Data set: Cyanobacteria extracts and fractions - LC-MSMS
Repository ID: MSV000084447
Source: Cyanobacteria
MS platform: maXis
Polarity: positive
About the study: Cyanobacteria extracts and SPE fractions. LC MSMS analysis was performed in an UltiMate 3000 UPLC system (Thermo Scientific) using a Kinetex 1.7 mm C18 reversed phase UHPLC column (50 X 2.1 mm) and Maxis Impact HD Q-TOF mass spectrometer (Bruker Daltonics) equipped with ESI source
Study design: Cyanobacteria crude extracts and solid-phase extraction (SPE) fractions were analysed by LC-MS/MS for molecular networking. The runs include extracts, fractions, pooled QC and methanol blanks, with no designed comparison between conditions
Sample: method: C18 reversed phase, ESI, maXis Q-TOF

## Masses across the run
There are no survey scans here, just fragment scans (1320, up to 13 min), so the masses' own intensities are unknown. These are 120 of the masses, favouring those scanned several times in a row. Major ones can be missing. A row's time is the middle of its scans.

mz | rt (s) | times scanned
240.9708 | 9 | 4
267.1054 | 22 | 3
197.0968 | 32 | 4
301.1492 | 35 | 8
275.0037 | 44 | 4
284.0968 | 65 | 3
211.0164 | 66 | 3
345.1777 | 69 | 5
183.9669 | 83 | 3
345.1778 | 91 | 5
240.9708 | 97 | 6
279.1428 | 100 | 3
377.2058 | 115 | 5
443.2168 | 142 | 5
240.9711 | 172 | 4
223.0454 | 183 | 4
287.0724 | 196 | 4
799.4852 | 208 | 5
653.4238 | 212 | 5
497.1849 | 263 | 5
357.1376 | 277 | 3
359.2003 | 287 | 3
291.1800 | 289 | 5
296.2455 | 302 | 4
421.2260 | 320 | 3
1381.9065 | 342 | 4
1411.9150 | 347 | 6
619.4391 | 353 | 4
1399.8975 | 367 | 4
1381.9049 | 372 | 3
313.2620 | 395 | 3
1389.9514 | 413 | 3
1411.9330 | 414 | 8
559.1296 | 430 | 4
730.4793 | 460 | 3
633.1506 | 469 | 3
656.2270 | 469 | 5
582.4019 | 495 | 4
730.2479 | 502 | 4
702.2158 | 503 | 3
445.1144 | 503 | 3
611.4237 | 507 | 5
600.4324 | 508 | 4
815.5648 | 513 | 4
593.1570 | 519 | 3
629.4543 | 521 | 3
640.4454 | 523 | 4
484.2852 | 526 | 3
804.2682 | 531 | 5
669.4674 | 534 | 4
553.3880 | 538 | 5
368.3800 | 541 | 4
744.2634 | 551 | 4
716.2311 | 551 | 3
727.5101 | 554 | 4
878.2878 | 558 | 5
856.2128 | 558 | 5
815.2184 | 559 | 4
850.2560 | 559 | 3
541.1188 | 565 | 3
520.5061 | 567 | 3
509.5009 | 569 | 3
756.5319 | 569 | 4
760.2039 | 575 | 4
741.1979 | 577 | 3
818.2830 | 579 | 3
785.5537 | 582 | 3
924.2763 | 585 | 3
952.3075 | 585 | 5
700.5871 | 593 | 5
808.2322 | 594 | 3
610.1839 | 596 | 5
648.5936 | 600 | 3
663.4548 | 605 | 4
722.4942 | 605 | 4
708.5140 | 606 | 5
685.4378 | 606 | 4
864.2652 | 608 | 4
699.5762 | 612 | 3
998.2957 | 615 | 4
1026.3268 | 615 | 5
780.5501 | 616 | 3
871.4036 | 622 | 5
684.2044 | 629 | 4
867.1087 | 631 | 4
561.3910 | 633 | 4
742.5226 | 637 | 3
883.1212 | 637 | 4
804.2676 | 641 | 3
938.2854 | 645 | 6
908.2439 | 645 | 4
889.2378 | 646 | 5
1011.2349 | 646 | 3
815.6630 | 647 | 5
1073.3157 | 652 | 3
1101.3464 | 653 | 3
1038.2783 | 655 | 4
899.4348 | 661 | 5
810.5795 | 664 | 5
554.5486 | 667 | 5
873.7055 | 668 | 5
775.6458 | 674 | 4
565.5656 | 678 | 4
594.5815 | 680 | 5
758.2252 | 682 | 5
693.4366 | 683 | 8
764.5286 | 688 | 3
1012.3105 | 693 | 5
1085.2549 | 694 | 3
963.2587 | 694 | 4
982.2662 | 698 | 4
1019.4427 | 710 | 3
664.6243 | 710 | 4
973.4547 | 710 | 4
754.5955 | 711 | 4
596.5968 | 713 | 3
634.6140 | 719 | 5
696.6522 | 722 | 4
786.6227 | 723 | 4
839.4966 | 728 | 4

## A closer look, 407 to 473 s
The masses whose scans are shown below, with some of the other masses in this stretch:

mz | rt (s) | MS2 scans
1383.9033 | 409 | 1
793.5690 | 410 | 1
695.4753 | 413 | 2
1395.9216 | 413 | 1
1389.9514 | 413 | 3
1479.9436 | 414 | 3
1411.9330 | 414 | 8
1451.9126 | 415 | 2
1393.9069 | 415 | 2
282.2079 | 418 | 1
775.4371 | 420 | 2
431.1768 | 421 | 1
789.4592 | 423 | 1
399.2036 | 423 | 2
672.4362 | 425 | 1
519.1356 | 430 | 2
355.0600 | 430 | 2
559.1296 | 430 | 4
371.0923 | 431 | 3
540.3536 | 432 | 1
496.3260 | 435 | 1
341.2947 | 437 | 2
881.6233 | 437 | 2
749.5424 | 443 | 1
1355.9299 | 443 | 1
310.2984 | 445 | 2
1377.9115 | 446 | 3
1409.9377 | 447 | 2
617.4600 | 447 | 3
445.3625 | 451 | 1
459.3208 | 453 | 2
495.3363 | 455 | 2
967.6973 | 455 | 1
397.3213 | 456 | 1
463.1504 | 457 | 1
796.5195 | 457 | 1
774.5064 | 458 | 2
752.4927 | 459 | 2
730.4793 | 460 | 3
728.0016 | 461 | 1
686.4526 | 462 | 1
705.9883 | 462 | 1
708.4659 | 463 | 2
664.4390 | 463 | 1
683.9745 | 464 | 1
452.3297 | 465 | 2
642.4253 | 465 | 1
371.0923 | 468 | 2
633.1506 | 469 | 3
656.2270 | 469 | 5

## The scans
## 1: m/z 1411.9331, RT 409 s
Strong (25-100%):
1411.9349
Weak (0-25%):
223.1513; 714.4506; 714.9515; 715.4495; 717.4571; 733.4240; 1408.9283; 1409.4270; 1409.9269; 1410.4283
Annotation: Ion formula probably C78H132NaO20+. This scan alone may not settle the call.

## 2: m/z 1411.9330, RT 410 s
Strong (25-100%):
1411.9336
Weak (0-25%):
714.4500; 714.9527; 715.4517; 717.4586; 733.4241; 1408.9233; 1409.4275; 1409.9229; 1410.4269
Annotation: Ion formula probably C78H132NaO20+. This scan alone may not settle the call.

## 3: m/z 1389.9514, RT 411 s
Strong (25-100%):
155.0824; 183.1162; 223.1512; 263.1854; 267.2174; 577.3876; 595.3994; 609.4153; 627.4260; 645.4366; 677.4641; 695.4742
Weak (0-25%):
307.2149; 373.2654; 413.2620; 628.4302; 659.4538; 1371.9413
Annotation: Ion formula C78H133O20+; adduct and structure open. Much of the strong signal is not assigned to this ion.

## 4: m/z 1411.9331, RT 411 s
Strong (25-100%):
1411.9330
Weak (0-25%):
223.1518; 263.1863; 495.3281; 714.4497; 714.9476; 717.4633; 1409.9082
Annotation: Ion formula probably C78H132NaO20+. This scan alone may not settle the call.

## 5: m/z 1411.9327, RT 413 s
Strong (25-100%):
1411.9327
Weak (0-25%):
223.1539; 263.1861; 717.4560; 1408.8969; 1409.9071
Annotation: Ion formula probably C78H132NaO20+. This scan alone may not settle the call.

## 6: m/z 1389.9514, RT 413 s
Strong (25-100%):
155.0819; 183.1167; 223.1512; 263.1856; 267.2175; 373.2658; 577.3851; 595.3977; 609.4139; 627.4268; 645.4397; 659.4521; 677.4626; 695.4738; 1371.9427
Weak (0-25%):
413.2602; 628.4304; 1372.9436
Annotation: Ion formula C78H133O20+; adduct and structure open. Much of the strong signal is not assigned to this ion.

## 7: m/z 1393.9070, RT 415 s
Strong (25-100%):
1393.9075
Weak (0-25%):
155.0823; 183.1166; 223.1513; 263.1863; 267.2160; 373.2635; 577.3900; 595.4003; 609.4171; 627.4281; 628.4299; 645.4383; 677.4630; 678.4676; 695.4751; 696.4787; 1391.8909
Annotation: Ion formula probably C78H130NaO19+. This ion alone may not settle the call.

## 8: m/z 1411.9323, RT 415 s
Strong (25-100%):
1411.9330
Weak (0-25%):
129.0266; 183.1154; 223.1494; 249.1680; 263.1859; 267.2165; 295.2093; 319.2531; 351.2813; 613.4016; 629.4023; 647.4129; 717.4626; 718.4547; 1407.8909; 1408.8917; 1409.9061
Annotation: Ion formula probably C78H132NaO20+. This scan alone may not settle the call.

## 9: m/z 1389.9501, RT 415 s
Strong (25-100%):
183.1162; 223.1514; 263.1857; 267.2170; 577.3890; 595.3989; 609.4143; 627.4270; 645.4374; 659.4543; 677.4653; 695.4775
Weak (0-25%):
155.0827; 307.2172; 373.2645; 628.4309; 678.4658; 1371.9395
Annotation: Ion formula C78H133O20+; adduct and structure open. Much of the strong signal is not assigned to this ion.

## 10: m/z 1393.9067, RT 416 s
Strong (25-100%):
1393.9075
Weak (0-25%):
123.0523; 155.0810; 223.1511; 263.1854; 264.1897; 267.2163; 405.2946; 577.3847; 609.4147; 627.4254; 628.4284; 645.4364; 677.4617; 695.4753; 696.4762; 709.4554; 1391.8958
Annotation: Ion formula probably C78H130NaO19+. This ion alone may not settle the call.

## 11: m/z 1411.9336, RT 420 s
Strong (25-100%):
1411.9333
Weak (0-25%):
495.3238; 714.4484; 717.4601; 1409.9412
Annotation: Ion formula probably C78H132NaO20+. This scan alone may not settle the call.

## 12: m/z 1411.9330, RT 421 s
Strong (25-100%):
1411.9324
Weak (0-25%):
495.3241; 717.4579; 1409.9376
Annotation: Ion formula probably C78H132NaO20+. This scan alone may not settle the call.

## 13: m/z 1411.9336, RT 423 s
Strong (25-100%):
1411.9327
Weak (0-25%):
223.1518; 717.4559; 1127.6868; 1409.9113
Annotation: Ion formula probably C78H132NaO20+.

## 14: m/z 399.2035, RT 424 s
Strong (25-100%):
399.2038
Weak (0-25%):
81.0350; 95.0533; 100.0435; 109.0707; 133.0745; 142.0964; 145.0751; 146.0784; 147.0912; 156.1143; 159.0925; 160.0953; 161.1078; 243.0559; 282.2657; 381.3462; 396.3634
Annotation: Ion formula probably C21H27N4O4+. Confidence 0.58.
Peak assignments:
  81.0350 C5H5O+
  133.0745 C8H9N2+
  142.0964 C6H12N3O+
  145.0751 C9H9N2+
  147.0912 C9H11N2+
  159.0925 C10H11N2+
  161.1078 C10H13N2+
  399.2038 precursor

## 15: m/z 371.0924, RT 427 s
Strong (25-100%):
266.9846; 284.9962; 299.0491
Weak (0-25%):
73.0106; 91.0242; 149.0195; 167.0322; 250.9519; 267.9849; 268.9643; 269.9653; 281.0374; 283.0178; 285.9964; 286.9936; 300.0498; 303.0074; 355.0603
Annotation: Candidate ion formulas, none certain: C15H19N2O7S+, score 0.15.

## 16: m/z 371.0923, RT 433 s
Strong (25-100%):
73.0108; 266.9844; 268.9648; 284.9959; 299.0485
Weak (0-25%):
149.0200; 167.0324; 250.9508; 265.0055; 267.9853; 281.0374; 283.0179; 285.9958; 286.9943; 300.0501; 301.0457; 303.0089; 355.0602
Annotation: Candidate ion formulas, none certain: C15H19N2O7S+, score 0.15.

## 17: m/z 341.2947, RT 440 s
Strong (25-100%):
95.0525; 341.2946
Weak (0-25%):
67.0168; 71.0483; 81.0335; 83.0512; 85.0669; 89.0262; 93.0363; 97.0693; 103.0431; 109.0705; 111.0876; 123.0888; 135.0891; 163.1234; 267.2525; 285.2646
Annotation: No confident match or formula.

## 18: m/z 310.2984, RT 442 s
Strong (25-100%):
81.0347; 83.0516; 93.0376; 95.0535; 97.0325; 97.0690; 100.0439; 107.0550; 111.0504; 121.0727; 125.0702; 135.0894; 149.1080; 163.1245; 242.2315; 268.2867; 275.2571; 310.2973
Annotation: Mass differences fit C2H2O to 268.2867.

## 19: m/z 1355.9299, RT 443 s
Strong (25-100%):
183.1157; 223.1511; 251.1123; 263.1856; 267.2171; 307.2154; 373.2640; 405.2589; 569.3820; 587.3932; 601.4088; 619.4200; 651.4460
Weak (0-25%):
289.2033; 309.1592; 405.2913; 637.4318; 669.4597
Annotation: Ion formula C74H131O21+; adduct and structure open. Much of the strong signal is not assigned to this ion.

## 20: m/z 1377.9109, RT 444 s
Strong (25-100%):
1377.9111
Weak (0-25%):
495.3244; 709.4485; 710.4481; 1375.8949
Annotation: Ion formula probably C74H130NaO21+. This ion alone may not settle the call.

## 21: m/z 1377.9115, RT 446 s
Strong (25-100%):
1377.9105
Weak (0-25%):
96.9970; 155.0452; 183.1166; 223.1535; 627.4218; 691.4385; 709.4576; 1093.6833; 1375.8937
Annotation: Ion formula probably C74H130NaO21+. This ion alone may not settle the call.

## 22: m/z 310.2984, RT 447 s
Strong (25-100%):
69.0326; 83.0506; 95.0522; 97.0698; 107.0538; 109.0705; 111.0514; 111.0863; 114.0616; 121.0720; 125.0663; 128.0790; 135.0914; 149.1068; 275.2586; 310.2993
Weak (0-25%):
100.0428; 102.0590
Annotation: Mass differences fit H2O + NH3 to 275.2586. By mass alone: 83.0506 C5H7O+.

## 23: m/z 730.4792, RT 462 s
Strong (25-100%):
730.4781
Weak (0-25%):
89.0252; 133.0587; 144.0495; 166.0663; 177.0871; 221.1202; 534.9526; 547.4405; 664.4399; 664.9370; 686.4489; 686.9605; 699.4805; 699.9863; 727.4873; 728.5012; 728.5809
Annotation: No confident match or formula.

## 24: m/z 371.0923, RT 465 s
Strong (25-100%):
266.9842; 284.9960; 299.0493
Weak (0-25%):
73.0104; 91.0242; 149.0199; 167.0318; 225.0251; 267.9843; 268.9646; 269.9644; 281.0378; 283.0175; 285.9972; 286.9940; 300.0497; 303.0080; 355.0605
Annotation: Candidate ion formulas, none certain: C15H19N2O7S+, score 0.14.

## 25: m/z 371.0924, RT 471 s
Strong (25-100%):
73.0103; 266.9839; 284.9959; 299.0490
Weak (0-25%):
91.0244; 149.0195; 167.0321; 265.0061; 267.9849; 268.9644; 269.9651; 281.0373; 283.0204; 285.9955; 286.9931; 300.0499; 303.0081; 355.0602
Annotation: Candidate ion formulas, none certain: C15H19N2O7S+, score 0.15.

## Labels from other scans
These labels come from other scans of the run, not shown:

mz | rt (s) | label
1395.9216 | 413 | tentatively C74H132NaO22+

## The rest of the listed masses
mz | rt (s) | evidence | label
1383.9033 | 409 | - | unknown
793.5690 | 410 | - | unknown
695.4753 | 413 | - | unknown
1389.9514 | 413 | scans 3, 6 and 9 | probably C78H133O20+ (the spectrum may be mixed)
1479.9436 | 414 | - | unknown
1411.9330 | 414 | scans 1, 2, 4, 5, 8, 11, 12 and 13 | tentatively C78H132NaO20+
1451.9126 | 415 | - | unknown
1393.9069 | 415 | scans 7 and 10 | tentatively C78H130NaO19+
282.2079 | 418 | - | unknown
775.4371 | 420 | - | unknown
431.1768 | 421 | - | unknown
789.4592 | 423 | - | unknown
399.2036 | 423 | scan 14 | tentatively C21H27N4O4+
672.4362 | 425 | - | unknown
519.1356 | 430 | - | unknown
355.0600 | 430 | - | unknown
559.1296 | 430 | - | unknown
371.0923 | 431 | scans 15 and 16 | unknown
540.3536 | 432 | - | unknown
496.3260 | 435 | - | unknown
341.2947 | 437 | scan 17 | unknown
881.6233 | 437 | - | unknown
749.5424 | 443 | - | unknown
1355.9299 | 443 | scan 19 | probably C74H131O21+ (the spectrum may be mixed)
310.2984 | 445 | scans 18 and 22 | unknown
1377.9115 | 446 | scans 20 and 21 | tentatively C74H130NaO21+
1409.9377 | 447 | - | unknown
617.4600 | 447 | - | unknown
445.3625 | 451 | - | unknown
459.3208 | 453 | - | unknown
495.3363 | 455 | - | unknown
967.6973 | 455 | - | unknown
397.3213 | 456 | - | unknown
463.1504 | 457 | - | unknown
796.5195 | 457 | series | probably a PEG-type polymer or detergent, in a series 44.026 Da apart in neutral mass
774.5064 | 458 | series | probably a PEG-type polymer or detergent, in a series 44.026 Da apart in neutral mass
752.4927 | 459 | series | probably a PEG-type polymer or detergent, in a series 44.026 Da apart in neutral mass
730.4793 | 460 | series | probably a PEG-type polymer or detergent, in a series 44.026 Da apart in neutral mass
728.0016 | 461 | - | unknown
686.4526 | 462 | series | probably a PEG-type polymer or detergent, in a series 44.026 Da apart in neutral mass
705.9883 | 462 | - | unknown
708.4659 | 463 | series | probably a PEG-type polymer or detergent, in a series 44.026 Da apart in neutral mass
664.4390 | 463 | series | probably a PEG-type polymer or detergent, in a series 44.026 Da apart in neutral mass
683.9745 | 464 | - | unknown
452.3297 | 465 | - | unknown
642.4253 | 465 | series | probably a PEG-type polymer or detergent, in a series 44.026 Da apart in neutral mass
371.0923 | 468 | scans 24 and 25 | unknown
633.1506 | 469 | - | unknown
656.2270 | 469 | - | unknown